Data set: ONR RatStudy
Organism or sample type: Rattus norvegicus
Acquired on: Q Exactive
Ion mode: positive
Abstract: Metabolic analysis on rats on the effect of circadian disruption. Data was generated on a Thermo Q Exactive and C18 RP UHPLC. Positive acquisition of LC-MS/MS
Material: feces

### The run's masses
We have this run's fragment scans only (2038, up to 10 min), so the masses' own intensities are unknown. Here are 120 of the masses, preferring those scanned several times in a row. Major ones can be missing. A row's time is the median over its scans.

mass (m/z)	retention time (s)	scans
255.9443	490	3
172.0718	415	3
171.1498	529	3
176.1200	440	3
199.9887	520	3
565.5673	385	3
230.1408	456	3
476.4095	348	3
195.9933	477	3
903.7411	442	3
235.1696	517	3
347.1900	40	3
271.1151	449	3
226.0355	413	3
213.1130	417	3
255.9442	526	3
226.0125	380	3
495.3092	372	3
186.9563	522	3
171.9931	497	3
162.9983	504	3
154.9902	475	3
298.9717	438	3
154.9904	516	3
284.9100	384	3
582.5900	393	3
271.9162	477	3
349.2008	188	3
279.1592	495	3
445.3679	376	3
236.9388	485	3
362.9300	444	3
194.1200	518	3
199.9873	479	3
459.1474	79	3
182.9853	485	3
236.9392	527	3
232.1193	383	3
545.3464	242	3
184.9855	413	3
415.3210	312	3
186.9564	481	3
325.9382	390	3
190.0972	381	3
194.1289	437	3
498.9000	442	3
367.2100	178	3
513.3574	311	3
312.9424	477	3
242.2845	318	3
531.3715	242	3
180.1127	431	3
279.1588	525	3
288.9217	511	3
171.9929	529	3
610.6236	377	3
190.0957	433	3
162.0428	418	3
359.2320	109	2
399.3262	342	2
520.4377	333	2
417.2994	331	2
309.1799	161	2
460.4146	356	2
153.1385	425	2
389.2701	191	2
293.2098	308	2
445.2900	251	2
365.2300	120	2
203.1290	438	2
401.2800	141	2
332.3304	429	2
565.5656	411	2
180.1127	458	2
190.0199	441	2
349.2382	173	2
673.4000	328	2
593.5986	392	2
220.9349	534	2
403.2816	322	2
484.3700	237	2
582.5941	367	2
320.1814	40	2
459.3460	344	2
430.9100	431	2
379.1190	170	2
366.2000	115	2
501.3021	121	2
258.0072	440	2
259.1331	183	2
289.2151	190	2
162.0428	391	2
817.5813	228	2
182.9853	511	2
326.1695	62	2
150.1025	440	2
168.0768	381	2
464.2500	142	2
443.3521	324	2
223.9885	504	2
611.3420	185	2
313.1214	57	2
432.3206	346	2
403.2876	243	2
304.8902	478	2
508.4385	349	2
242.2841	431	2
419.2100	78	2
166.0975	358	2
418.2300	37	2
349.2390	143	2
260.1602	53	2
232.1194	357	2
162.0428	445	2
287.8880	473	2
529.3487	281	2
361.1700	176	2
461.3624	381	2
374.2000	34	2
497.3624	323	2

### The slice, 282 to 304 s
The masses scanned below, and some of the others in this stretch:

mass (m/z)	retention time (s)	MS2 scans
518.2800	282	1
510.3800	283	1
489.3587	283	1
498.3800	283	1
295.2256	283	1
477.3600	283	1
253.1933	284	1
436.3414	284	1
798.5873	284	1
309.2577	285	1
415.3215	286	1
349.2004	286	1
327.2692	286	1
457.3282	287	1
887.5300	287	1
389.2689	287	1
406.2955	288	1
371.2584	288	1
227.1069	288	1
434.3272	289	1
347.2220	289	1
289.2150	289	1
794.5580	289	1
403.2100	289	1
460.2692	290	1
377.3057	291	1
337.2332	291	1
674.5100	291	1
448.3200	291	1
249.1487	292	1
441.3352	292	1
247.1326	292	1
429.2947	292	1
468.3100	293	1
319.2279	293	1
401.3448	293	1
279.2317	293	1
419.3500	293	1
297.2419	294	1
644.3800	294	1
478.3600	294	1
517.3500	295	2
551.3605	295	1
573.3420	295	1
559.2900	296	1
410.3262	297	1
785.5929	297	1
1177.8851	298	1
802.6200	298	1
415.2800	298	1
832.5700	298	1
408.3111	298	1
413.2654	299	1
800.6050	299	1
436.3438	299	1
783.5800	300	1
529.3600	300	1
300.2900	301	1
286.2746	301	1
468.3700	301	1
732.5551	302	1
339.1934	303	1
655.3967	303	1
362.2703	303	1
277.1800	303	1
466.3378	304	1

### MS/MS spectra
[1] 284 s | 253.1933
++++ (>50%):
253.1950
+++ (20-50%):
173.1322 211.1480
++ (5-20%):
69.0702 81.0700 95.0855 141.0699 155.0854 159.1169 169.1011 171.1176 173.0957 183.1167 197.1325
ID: Composition C19H25+; not identified further. (p = 1.00).
Fragment ions: m/z 69.0702 C5H9+ | m/z 81.0700 C6H9+ | m/z 95.0855 C7H11+ | m/z 141.0699 C11H9+ | m/z 155.0854 C12H11+ (loss of C7H14) | m/z 159.1169 C12H15+ (loss of C7H10) | m/z 169.1011 C13H13+ (loss of C6H12) | m/z 171.1176 C13H15+ (loss of C6H10) | m/z 173.1322 C13H17+ (loss of C6H8) | m/z 183.1167 C14H15+ (loss of C5H10) | m/z 197.1325 C15H17+ (loss of C4H8) | m/z 211.1480 C16H19+ (loss of C3H6) | m/z 253.1950 C19H25+ precursor

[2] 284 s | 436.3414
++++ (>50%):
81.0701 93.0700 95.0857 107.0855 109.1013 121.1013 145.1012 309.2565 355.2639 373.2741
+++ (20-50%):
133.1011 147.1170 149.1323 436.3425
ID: Composition C26H46NO4+; not identified further. (p = 0.97).
Fragment ions: m/z 81.0701 C6H9+ | m/z 93.0700 C7H9+ | m/z 95.0857 C7H11+ | m/z 107.0855 C8H11+ | m/z 109.1013 C8H13+ | m/z 121.1013 C9H13+ | m/z 133.1011 C10H13+ | m/z 145.1012 C11H13+ | m/z 147.1170 C11H15+ | m/z 149.1323 C11H17+ | m/z 309.2565 C23H33+ | m/z 355.2639 C24H35O2+ | m/z 373.2741 C24H37O3+ | m/z 436.3425 C26H46NO4+ precursor

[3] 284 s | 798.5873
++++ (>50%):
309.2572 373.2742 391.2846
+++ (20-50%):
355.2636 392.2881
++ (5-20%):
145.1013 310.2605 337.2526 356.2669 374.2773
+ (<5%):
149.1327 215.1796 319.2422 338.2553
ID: [2M+NH4]+ of C24H38O4; probably 12-Ketolithocholic acid, CC(CCC(=O)O)C1CCC2C3CCC4CC(O)CCC4(C)C3CC(=O)C12C or a near isomer. (p = 0.77). Class: Steroids and steroid derivatives. This ion alone may not settle the call.
Fragment ions: m/z 145.1013 C11H13+ | m/z 149.1327 C11H17+ | m/z 215.1796 C16H23+ | m/z 309.2572 C23H33+ | m/z 337.2526 C24H33O+ | m/z 355.2636 C24H35O2+ | m/z 373.2742 C24H37O3+ | m/z 391.2846 C24H39O4+

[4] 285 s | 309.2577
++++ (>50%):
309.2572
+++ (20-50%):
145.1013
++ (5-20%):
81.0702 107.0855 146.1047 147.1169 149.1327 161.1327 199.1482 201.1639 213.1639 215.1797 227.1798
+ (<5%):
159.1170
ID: Composition C23H33+; not identified further. May be an in-source fragment. (p = 0.95).
Fragment ions: m/z 81.0702 C6H9+ | m/z 107.0855 C8H11+ | m/z 145.1013 C11H13+ | m/z 147.1169 C11H15+ | m/z 149.1327 C11H17+ | m/z 159.1170 C12H15+ | m/z 161.1327 C12H17+ | m/z 199.1482 C15H19+ | m/z 201.1639 C15H21+ | m/z 213.1639 C16H21+ (loss of C7H12) | m/z 215.1797 C16H23+ (loss of C7H10) | m/z 227.1798 C17H23+ (loss of C6H10) | m/z 309.2572 C23H33+ precursor

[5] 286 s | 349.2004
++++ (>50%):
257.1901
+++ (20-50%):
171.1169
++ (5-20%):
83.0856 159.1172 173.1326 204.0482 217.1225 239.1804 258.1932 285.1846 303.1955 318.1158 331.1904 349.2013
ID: Composition C20H29O5+; not identified further. (p = 1.00).
Fragment ions: m/z 83.0856 C6H11+ | m/z 159.1172 C12H15+ | m/z 171.1169 C13H15+ | m/z 173.1326 C13H17+ | m/z 217.1225 C14H17O2+ | m/z 239.1804 C18H23+ | m/z 257.1901 C18H25O+ (loss of C2H4O4) | m/z 285.1846 C19H25O2+ (loss of CH2O2 + H2O) | m/z 303.1955 C19H27O3+ (loss of CH2O2) | m/z 331.1904 C20H27O4+ (loss of H2O) | m/z 349.2013 C20H29O5+ precursor

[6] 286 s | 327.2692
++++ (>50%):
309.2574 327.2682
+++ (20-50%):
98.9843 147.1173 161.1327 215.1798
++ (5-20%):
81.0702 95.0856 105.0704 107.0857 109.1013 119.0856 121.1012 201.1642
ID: Composition C23H35O+; not identified further. (p = 0.91).
Fragment ions: m/z 81.0702 C6H9+ | m/z 95.0856 C7H11+ | m/z 105.0704 C8H9+ | m/z 107.0857 C8H11+ | m/z 109.1013 C8H13+ | m/z 119.0856 C9H11+ | m/z 121.1012 C9H13+ | m/z 147.1173 C11H15+ | m/z 161.1327 C12H17+ | m/z 201.1642 C15H21+ | m/z 215.1798 C16H23+ | m/z 309.2574 C23H33+ (loss of H2O) | m/z 327.2682 C23H35O+ precursor
Possible structures (probability): C=C1C=CCC23CCC4C(CCC5CC(O)CCC54C)C2CCC13 as [M+H]+ 0.23 | C#CC(C)C1CCC2C3CC=C4CC(O)CCC4(C)C3CCC12C as [M+H]+ 0.10 | C=C=CC(O)C1CCC2C3CCC4CC(O)CCC4(C)C3CCC12C as [M+H-H2O]+ 0.05 | other 0.62

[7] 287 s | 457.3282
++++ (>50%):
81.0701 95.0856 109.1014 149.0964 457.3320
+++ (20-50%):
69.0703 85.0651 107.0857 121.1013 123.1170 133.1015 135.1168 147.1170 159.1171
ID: Ion formula probably C29H45O4+. A better scan would help confirm this. (p = 0.54).
Fragment ions: m/z 69.0703 C5H9+ | m/z 81.0701 C6H9+ | m/z 85.0651 C5H9O+ | m/z 95.0856 C7H11+ | m/z 107.0857 C8H11+ | m/z 109.1014 C8H13+ | m/z 121.1013 C9H13+ | m/z 123.1170 C9H15+ | m/z 133.1015 C10H13+ | m/z 135.1168 C10H15+ | m/z 147.1170 C11H15+ | m/z 149.0964 C10H13O+ | m/z 159.1171 C12H15+ | m/z 457.3320 C29H45O4+ precursor

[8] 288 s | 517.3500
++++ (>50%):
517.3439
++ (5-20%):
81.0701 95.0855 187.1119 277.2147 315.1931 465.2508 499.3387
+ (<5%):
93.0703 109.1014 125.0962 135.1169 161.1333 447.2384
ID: Losses from the precursor: H2O to 499.3387. Ranked ion formulas (unconfirmed): C29H50NaO6+ 0.57; C26H49N2O8+ 0.25. Top candidate: [M+Na]+ of C29H50O6. If C29H50NaO6+: peaks explained: 499.3387 C29H48NaO5+, 315.1931 C18H28NaO3+, 277.2147 C16H30NaO2+, 187.1119 C13H15O+, 161.1333 C12H17+, 135.1169 C10H15+, 125.0962 C8H13O+, 109.1014 C8H13+, 95.0855 C7H11+, 93.0703 C7H9+, 81.0701 C6H9+. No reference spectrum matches.

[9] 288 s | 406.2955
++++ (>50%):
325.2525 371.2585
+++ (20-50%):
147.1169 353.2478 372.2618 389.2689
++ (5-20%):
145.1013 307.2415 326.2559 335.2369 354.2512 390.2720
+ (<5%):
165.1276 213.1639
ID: Ion C24H40NO4+, likely [M+NH4]+ of C24H36O4; structure open. (p = 0.98). Class: Steroids and steroid derivatives.
Fragment ions: m/z 145.1013 C11H13+ | m/z 147.1169 C11H15+ | m/z 165.1276 C11H17O+ | m/z 213.1639 C16H21+ | m/z 307.2415 C23H31+ | m/z 325.2525 C23H33O+ | m/z 335.2369 C24H31O+ | m/z 353.2478 C24H33O2+ (loss of 2 H2O + NH3) | m/z 371.2585 C24H35O3+ (loss of H2O + NH3) | m/z 389.2689 C24H37O4+ (loss of NH3)
Possible structures for C24H36O4 [M+NH4]+ (probability): 3,12-Diketocholanic acid, CC(CCC(=O)O)C1CCC2C3CCC4CC(=O)CCC4(C)C3CC(=O)C12C 0.45 | 3,7-Diketocholanic acid, CC(CCC(=O)O)C1CCC2C3C(=O)CC4CC(=O)CCC4(C)C3CCC12C 0.07 | other 0.48

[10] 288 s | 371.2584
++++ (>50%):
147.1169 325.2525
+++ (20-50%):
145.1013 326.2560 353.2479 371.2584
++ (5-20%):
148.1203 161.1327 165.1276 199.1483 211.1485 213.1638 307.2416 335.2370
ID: Appears at about the same time as scan 9, and together they fit one molecule, C24H36O4, as [M+NH4]+ there and [M+H-H2O]+ here. So this ion is probably C24H35O3+.
Fragment ions: m/z 145.1013 C11H13+ | m/z 147.1169 C11H15+ | m/z 161.1327 C12H17+ | m/z 165.1276 C11H17O+ | m/z 199.1483 C15H19+ | m/z 211.1485 C16H19+ | m/z 213.1638 C16H21+ | m/z 307.2416 C23H31+ (loss of CH2O2 + H2O) | m/z 325.2525 C23H33O+ (loss of CH2O2) | m/z 335.2370 C24H31O+ (loss of 2 H2O) | m/z 353.2479 C24H33O2+ (loss of H2O) | m/z 371.2584 C24H35O3+ precursor

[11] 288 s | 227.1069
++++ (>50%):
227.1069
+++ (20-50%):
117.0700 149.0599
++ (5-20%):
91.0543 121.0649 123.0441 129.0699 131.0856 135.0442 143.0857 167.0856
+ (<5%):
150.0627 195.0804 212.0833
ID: Tentatively Pinosylvin methyl ether, COc1cc(O)cc(C=Cc2ccccc2)c1 (C15H14O2, [M+H]+). (p = 0.65).
Fragment ions: m/z 91.0543 C7H7+ | m/z 117.0700 C9H9+ | m/z 121.0649 C8H9O+ | m/z 123.0441 C7H7O2+ | m/z 129.0699 C10H9+ (loss of C5H6O2) | m/z 131.0856 C10H11+ (loss of C5H4O2) | m/z 135.0442 C8H7O2+ (loss of C7H8) | m/z 143.0857 C11H11+ (loss of C4H4O2) | m/z 149.0599 C9H9O2+ (loss of C6H6) | m/z 167.0856 C13H11+ (loss of C2H4O2) | m/z 195.0804 C14H11O+ (loss of CH4O) | m/z 212.0833 C14H12O2+• | m/z 227.1069 C15H15O2+ precursor
Possible structures for C15H14O2 [M+H]+ (probability): Pinosylvin methyl ether, COc1cc(O)cc(C=Cc2ccccc2)c1 0.65 | C=C1C(OC)=CC(=O)C1C=Cc1ccccc1 0.04 | 5-methoxy-2-[(E)-2-phenylethenyl]phenol, COc1ccc(C=Cc2ccccc2)c(O)c1 0.03 | other 0.28

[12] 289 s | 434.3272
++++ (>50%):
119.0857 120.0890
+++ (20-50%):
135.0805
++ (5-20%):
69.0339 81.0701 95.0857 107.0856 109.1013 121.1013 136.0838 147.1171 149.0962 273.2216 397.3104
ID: Composition C26H44NO4+; not identified further. A better scan would help confirm this. (p = 0.95).
Fragment ions: m/z 69.0339 C4H5O+ | m/z 81.0701 C6H9+ | m/z 95.0857 C7H11+ | m/z 107.0856 C8H11+ | m/z 109.1013 C8H13+ | m/z 119.0857 C9H11+ | m/z 121.1013 C9H13+ | m/z 135.0805 C9H11O+ | m/z 147.1171 C11H15+ | m/z 149.0962 C10H13O+ | m/z 273.2216 C19H29O+

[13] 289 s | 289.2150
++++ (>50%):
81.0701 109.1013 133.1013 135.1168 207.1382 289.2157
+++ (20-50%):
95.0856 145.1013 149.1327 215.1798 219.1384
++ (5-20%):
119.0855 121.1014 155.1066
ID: Composition C19H29O2+; not identified further. (p = 1.00).
Fragment ions: m/z 81.0701 C6H9+ | m/z 95.0856 C7H11+ | m/z 109.1013 C8H13+ | m/z 119.0855 C9H11+ | m/z 121.1014 C9H13+ | m/z 133.1013 C10H13+ | m/z 135.1168 C10H15+ | m/z 145.1013 C11H13+ | m/z 149.1327 C11H17+ | m/z 155.1066 C9H15O2+ | m/z 207.1382 C13H19O2+ (loss of C6H10) | m/z 215.1798 C16H23+ (loss of C3H6O2) | m/z 219.1384 C14H19O2+ (loss of C5H10) | m/z 289.2157 C19H29O2+ precursor

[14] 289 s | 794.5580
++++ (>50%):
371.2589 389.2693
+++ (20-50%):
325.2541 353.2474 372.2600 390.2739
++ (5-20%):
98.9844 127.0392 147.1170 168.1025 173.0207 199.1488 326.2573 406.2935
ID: Comes out with scan 9, and the two masses fit one molecule, C24H36O4, as [M+NH4]+ there and [2M+NH4]+ here. That would make the ion C48H76NO8+.
Fragment ions: m/z 127.0392 C6H7O3+ | m/z 147.1170 C11H15+ | m/z 168.1025 C9H14NO2+ | m/z 199.1488 C15H19+ | m/z 325.2541 C23H33O+ | m/z 353.2474 C24H33O2+ | m/z 371.2589 C24H35O3+ | m/z 389.2693 C24H37O4+

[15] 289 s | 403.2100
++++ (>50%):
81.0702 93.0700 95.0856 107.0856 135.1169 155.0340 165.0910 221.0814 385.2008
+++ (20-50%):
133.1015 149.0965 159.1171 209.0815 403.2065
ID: Ion C23H31O6+, likely [M+H]+ of C23H30O6; structure open. A better scan would help confirm this. (p = 0.73).
Fragment ions: m/z 81.0702 C6H9+ | m/z 93.0700 C7H9+ | m/z 95.0856 C7H11+ | m/z 107.0856 C8H11+ | m/z 133.1015 C10H13+ | m/z 135.1169 C10H15+ | m/z 149.0965 C10H13O+ | m/z 155.0340 C7H7O4+ | m/z 159.1171 C12H15+ | m/z 165.0910 C10H13O2+ | m/z 209.0815 C11H13O4+ | m/z 221.0814 C12H13O4+ | m/z 385.2008 C23H29O5+ (loss of H2O)

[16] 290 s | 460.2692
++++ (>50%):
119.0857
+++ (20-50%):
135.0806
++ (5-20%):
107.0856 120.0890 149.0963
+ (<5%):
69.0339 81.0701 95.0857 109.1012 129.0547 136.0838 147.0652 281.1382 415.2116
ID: Ion C26H38NO6+, likely [M+NH4]+ of C26H34O6; structure open. A better scan would help confirm this. (p = 0.70).
Fragment ions: m/z 107.0856 C8H11+ | m/z 119.0857 C9H11+ | m/z 135.0806 C9H11O+ | m/z 149.0963 C10H13O+ | m/z 415.2116 C24H31O6+ (loss of C2H7N)

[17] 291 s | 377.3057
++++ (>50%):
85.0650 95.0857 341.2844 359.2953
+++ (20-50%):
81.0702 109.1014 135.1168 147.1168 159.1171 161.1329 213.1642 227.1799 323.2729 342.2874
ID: Composition C24H41O3+; not identified further. (p = 1.00). Class: Steroids and steroid derivatives.
Fragment ions: m/z 81.0702 C6H9+ | m/z 85.0650 C5H9O+ | m/z 95.0857 C7H11+ | m/z 109.1014 C8H13+ | m/z 135.1168 C10H15+ | m/z 147.1168 C11H15+ | m/z 159.1171 C12H15+ | m/z 161.1329 C12H17+ | m/z 323.2729 C24H35+ (loss of 3 H2O) | m/z 341.2844 C24H37O+ (loss of 2 H2O) | m/z 359.2953 C24H39O2+ (loss of H2O)

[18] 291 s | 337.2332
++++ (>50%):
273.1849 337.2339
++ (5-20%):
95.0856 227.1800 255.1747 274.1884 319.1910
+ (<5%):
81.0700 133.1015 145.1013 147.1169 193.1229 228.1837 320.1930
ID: Ion formula probably C18H34NaO4+. This ion alone may not settle the call.

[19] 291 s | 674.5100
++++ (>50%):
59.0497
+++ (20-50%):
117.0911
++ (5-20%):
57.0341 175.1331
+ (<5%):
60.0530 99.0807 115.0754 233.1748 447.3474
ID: PPG (11), CC(O)COC(C)COC(C)COC(C)COC(C)COC(C)COC(C)COC(C)COC(C)COC(C)COC(C)CO; C33H68O12, [M+NH4]+. No standard was run. (p = 0.94). Class: Organooxygen compounds.
Fragment ions: m/z 57.0341 C3H5O+ | m/z 59.0497 C3H7O+ | m/z 115.0754 C6H11O2+ | m/z 117.0911 C6H13O2+ | m/z 175.1331 C9H19O3+ | m/z 233.1748 C12H25O4+
Possible structures for C33H68O12 [M+NH4]+ (probability): PPG (11), CC(O)COC(C)COC(C)COC(C)COC(C)COC(C)COC(C)COC(C)COC(C)COC(C)COC(C)CO 0.94 | other 0.06

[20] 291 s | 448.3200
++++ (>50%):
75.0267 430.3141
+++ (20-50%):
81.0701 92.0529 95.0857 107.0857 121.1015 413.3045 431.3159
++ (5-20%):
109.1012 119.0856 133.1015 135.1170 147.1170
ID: Small ions: 147.1170 C11H15+, 135.1170 C10H15+, 133.1015 C10H13+, 121.1015 C9H13+, 119.0856 C9H11+, 109.1012 C8H13+, 107.0857 C8H11+, 95.0857 C7H11+, 81.0701 C6H9+. No confident formula. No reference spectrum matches.

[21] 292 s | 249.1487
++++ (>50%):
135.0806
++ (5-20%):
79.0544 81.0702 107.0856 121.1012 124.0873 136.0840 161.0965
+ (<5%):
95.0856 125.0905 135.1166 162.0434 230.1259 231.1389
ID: Ion C15H21O3+, likely [M+H]+ of C15H20O3; structure open. (p = 0.91).
Fragment ions: m/z 79.0544 C6H7+ | m/z 81.0702 C6H9+ | m/z 95.0856 C7H11+ | m/z 107.0856 C8H11+ | m/z 121.1012 C9H13+ | m/z 135.0806 C9H11O+ | m/z 135.1166 C10H15+ | m/z 161.0965 C11H13O+ (loss of C4H8O2)
Possible structures for C15H20O3 [M+H]+ (probability): Cc1ccc2c(c1C)OC(C)(CCC(=O)O)CC2 0.45 | Lyratol D, Cc1cc(O)cc(C)c1CC1CC(=O)OC1(C)C 0.06 | 5-(3-hydroxy-2,6-dimethylphenyl)-4-propan-2-yloxolan-2-one, Cc1ccc(O)c(C)c1C1OC(=O)CC1C(C)C 0.03 | other 0.46

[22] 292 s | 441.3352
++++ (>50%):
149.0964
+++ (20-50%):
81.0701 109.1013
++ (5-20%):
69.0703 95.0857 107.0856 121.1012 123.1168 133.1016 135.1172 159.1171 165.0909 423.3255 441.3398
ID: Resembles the [M+H-H2O]+ spectrum of Trametenolic acid (CC(C)=CCCC(C(=O)O)C1CCC2(C)C3=C(CCC12C)C1(C)CCC(O)C(C)(C)C1CC3, m/z 439.3571); the precursor differs by +O -CH2. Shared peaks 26, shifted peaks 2. That gives C29H45O3+. The link is tentative.
Fragment ions: m/z 69.0703 C5H9+ | m/z 81.0701 C6H9+ | m/z 95.0857 C7H11+ | m/z 107.0856 C8H11+ | m/z 109.1013 C8H13+ | m/z 121.1012 C9H13+ | m/z 123.1168 C9H15+ | m/z 133.1016 C10H13+ | m/z 135.1172 C10H15+ | m/z 149.0964 C10H13O+ | m/z 159.1171 C12H15+ | m/z 441.3398 C29H45O3+ precursor

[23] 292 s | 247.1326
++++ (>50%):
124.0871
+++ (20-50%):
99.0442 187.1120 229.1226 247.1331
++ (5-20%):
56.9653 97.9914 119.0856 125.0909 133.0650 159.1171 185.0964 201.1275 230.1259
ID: Composition C15H19O3+; not identified further. (p = 0.97).
Fragment ions: m/z 99.0442 C5H7O2+ | m/z 119.0856 C9H11+ | m/z 133.0650 C9H9O+ | m/z 159.1171 C12H15+ (loss of C3H4O3) | m/z 185.0964 C13H13O+ (loss of C2H6O2) | m/z 187.1120 C13H15O+ (loss of C2H4O2) | m/z 201.1275 C14H17O+ (loss of CH2O2) | m/z 229.1226 C15H17O2+ (loss of H2O) | m/z 247.1331 C15H19O3+ precursor

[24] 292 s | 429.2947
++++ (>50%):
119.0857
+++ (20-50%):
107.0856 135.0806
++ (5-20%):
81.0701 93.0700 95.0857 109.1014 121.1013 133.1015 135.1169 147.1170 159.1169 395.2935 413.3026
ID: Ion formula probably C25H42NaO4+. A better scan would help confirm this. (p = 0.69).
Fragment ions: m/z 81.0701 C6H9+ | m/z 93.0700 C7H9+ | m/z 95.0857 C7H11+ | m/z 107.0856 C8H11+ | m/z 109.1014 C8H13+ | m/z 119.0857 C9H11+ | m/z 121.1013 C9H13+ | m/z 133.1015 C10H13+ | m/z 135.0806 C9H11O+ | m/z 135.1169 C10H15+ | m/z 147.1170 C11H15+ | m/z 159.1169 C12H15+

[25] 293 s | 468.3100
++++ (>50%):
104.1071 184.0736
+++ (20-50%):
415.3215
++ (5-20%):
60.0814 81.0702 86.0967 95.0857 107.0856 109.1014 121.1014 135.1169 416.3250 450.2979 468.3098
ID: [M+H]+ of LPC 14:0, C22H46NO7P (rule-based lipid annotation).
Fragment ions: m/z 60.0814 C3H10N+ | m/z 81.0702 C6H9+ | m/z 86.0967 C5H12N+ | m/z 95.0857 C7H11+ | m/z 104.1071 C5H14NO+ | m/z 107.0856 C8H11+ | m/z 109.1014 C8H13+ | m/z 121.1014 C9H13+ | m/z 135.1169 C10H15+ | m/z 184.0736 C5H15NO4P+ | m/z 450.2979 C22H45NO6P+ (loss of H2O) | m/z 468.3098 C22H47NO7P+ precursor

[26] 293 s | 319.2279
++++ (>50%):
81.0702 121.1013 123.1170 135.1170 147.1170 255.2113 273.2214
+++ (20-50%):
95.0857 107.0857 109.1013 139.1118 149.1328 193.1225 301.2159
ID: Composition C20H31O3+; not identified further. (p = 1.00).
Fragment ions: m/z 81.0702 C6H9+ | m/z 95.0857 C7H11+ | m/z 107.0857 C8H11+ | m/z 109.1013 C8H13+ | m/z 121.1013 C9H13+ | m/z 123.1170 C9H15+ | m/z 135.1170 C10H15+ | m/z 139.1118 C9H15O+ | m/z 147.1170 C11H15+ | m/z 149.1328 C11H17+ | m/z 193.1225 C12H17O2+ | m/z 255.2113 C19H27+ (loss of CH2O2 + H2O) | m/z 273.2214 C19H29O+ (loss of CH2O2) | m/z 301.2159 C20H29O2+ (loss of H2O)

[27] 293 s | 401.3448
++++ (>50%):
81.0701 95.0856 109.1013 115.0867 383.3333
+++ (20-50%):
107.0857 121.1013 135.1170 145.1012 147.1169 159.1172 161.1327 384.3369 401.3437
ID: Losses from the precursor: H2O to 383.3333. Small ions: 161.1327 C12H17+, 159.1172 C12H15+, 147.1169 C11H15+, 145.1012 C11H13+, 135.1170 C10H15+, 121.1013 C9H13+, 115.0867 C5H11N2O+, 109.1013 C8H13+, 107.0857 C8H11+, 95.0856 C7H11+, 81.0701 C6H9+. No confident formula. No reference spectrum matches.

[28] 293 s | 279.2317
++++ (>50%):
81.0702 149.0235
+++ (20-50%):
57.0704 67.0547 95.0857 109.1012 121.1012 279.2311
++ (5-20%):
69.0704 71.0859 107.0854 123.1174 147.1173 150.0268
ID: Composition C18H31O2+; not identified further. (p = 1.00).
Fragment ions: m/z 57.0704 C4H9+ | m/z 67.0547 C5H7+ | m/z 69.0704 C5H9+ | m/z 71.0859 C5H11+ | m/z 81.0702 C6H9+ | m/z 95.0857 C7H11+ | m/z 107.0854 C8H11+ | m/z 109.1012 C8H13+ | m/z 121.1012 C9H13+ | m/z 123.1174 C9H15+ | m/z 147.1173 C11H15+ | m/z 279.2311 C18H31O2+ precursor

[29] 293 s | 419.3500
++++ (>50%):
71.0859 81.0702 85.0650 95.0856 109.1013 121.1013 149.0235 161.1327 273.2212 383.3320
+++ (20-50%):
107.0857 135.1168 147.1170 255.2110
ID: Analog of Panaxadiol (CC1(C)CCCC(C)(C2CCC3(C)C2C(O)CC2C4(C)CCC(O)C(C)(C)C4CCC23C)O1); mass difference -42.0470, -C3H6. (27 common, 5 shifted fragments) Formula C27H46O3, [M+H]+. The formula is firmer than the structure.
Fragment ions: m/z 81.0702 C6H9+ | m/z 85.0650 C5H9O+ | m/z 95.0856 C7H11+ | m/z 107.0857 C8H11+ | m/z 109.1013 C8H13+ | m/z 121.1013 C9H13+ | m/z 135.1168 C10H15+ | m/z 147.1170 C11H15+ | m/z 161.1327 C12H17+ | m/z 383.3320 C27H43O+ (loss of 2 H2O)

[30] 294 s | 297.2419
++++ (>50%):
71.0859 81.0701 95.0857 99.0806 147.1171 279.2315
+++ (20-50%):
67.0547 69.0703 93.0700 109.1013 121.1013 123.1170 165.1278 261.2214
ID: Composition C18H33O3+; not identified further. (p = 1.00).
Fragment ions: m/z 67.0547 C5H7+ | m/z 69.0703 C5H9+ | m/z 71.0859 C5H11+ | m/z 81.0701 C6H9+ | m/z 93.0700 C7H9+ | m/z 95.0857 C7H11+ | m/z 99.0806 C6H11O+ | m/z 109.1013 C8H13+ | m/z 121.1013 C9H13+ | m/z 123.1170 C9H15+ | m/z 147.1171 C11H15+ | m/z 165.1278 C11H17O+ | m/z 261.2214 C18H29O+ (loss of 2 H2O) | m/z 279.2315 C18H31O2+ (loss of H2O)

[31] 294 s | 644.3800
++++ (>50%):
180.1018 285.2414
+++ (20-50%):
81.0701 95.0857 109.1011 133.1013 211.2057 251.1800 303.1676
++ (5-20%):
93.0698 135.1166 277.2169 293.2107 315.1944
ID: Small ions: 135.1166 C10H15+, 133.1013 C10H13+, 109.1011 C8H13+, 95.0857 C7H11+, 93.0698 C7H9+, 81.0701 C6H9+. Ranked ion formulas (unconfirmed): C36H54NO9+ 0.32. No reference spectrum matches.

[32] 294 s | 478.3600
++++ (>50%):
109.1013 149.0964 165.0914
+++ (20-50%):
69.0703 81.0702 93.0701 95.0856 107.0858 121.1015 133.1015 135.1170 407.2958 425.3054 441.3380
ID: Small ions: 149.0964 C10H13O+, 135.1170 C10H15+, 133.1015 C10H13+, 121.1015 C9H13+, 109.1013 C8H13+, 107.0858 C8H11+, 95.0856 C7H11+, 93.0701 C7H9+, 81.0702 C6H9+, 69.0703 C5H9+. No confident formula. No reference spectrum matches.

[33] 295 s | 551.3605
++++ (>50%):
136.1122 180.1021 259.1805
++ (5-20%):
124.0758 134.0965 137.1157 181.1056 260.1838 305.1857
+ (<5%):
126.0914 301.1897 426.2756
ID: Small ions: 136.1122 C9H14N+, 134.0965 C9H12N+. No confident formula. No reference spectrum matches.

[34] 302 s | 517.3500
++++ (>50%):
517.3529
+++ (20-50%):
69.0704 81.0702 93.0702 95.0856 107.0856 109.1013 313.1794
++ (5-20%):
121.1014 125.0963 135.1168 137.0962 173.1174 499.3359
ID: Ion formula probably C29H50NaO6+. A better scan would help confirm this. (p = 0.72).
Fragment ions: m/z 69.0704 C5H9+ | m/z 81.0702 C6H9+ | m/z 93.0702 C7H9+ | m/z 95.0856 C7H11+ | m/z 107.0856 C8H11+ | m/z 109.1013 C8H13+ | m/z 121.1014 C9H13+ | m/z 125.0963 C8H13O+ | m/z 135.1168 C10H15+ | m/z 137.0962 C9H13O+ | m/z 173.1174 C9H17O3+ | m/z 313.1794 C18H26NaO3+ | m/z 517.3529 C29H50NaO6+ precursor

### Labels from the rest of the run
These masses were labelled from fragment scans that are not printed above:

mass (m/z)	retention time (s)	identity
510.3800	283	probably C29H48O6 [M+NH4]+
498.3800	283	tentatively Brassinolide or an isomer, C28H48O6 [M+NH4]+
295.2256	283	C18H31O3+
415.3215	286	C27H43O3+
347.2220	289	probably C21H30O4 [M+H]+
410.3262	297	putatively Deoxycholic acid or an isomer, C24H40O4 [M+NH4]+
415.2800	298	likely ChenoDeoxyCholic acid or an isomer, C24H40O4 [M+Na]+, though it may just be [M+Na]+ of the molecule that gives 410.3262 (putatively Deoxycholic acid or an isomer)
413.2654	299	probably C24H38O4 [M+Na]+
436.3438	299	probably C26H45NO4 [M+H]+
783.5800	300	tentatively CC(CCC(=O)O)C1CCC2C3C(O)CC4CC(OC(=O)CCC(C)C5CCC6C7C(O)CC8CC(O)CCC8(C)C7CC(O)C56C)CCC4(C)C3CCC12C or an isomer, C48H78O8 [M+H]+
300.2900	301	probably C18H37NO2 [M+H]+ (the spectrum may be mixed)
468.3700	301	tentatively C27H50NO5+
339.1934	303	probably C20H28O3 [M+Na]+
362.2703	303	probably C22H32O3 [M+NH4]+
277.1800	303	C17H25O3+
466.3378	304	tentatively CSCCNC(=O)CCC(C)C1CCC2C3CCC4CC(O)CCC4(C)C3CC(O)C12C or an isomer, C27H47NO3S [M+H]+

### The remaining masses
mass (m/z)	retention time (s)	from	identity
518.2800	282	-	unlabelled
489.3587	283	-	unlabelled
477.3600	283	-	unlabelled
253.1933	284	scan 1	C19H25+
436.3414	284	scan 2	C26H46NO4+
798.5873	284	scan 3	likely 12-Ketolithocholic acid or an isomer, C24H38O4 [2M+NH4]+
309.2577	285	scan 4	probably C23H33+
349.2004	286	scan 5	C20H29O5+
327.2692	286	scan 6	C23H35O+
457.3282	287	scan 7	tentatively C29H45O4+
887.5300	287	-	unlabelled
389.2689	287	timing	probably [M+H]+ of the molecule that gives 406.2955 (C24H36O4)
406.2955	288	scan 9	probably C24H36O4 [M+NH4]+
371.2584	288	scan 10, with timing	probably [M+H-H2O]+ of the molecule that gives 406.2955 (C24H36O4)
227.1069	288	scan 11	tentatively Pinosylvin methyl ether, C15H14O2 [M+H]+
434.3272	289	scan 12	probably C26H44NO4+
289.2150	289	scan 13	C19H29O2+
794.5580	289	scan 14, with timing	probably [2M+NH4]+ of the molecule that gives 406.2955 (C24H36O4)
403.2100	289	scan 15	probably C23H30O6 [M+H]+
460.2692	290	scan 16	probably C26H34O6 [M+NH4]+
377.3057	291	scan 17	C24H41O3+
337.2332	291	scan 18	tentatively C18H34NaO4+
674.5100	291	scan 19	PPG (11), C33H68O12 [M+NH4]+, usually a lab contaminant
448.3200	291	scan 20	unlabelled
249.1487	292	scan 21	probably C15H20O3 [M+H]+
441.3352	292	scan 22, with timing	C29H45O3+, though it may just be [M+Na]+ of the molecule that gives 419.3500 (C27H46O3)
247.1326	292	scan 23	C15H19O3+
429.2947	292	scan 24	tentatively C25H42NaO4+
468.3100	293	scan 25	LPC 14:0, C22H46NO7P [M+H]+
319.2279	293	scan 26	C20H31O3+
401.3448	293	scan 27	unlabelled
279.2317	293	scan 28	C18H31O2+
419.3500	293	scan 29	probably C27H46O3 [M+H]+
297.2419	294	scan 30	C18H33O3+
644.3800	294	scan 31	unlabelled
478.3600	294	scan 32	unlabelled
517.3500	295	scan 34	tentatively C29H50NaO6+
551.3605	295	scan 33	unlabelled
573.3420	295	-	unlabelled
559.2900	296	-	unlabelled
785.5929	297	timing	probably [2M+H]+ of the molecule that gives 410.3262 (putatively Deoxycholic acid or an isomer)
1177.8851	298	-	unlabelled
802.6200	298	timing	probably [2M+NH4]+ of the molecule that gives 410.3262 (putatively Deoxycholic acid or an isomer)
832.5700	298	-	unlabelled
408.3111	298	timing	probably [M+NH4]+ of the molecule that gives 413.2654 (C24H38O4)
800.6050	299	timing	probably [M+NH4]+ of the molecule that gives 783.5800 (C48H78O8)
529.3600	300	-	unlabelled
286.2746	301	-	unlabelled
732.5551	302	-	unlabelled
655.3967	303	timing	probably [2M+Na]+ of the molecule that gives 339.1934 (C20H28O3)

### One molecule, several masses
- At 288 s, 4 masses probably come from one molecule, C24H36O4: 406.2955 [M+NH4]+, 389.2689 [M+H]+, 371.2584 [M+H-H2O]+ and 794.5580 [2M+NH4]+.
- At 297 s, 3 masses probably come from one molecule, putatively Deoxycholic acid or an isomer (C24H40O4): 410.3262 [M+NH4]+, 785.5929 [2M+H]+ and 802.6200 [2M+NH4]+.
- At 299 s, 2 masses probably come from one molecule, C24H38O4: 413.2654 [M+Na]+ and 408.3111 [M+NH4]+.
- At 300 s, 2 masses probably come from one molecule, tentatively CC(CCC(=O)O)C1CCC2C3C(O)CC4CC(OC(=O)CCC(C)C5CCC6C7C(O)CC8CC(O)CCC8(C)C7CC(O)C56C)CCC4(C)C3CCC12C or an isomer (C48H78O8): 783.5800 [M+H]+ and 800.6050 [M+NH4]+.
- At 303 s, 2 masses probably come from one molecule, C20H28O3: 339.1934 [M+Na]+ and 655.3967 [2M+Na]+.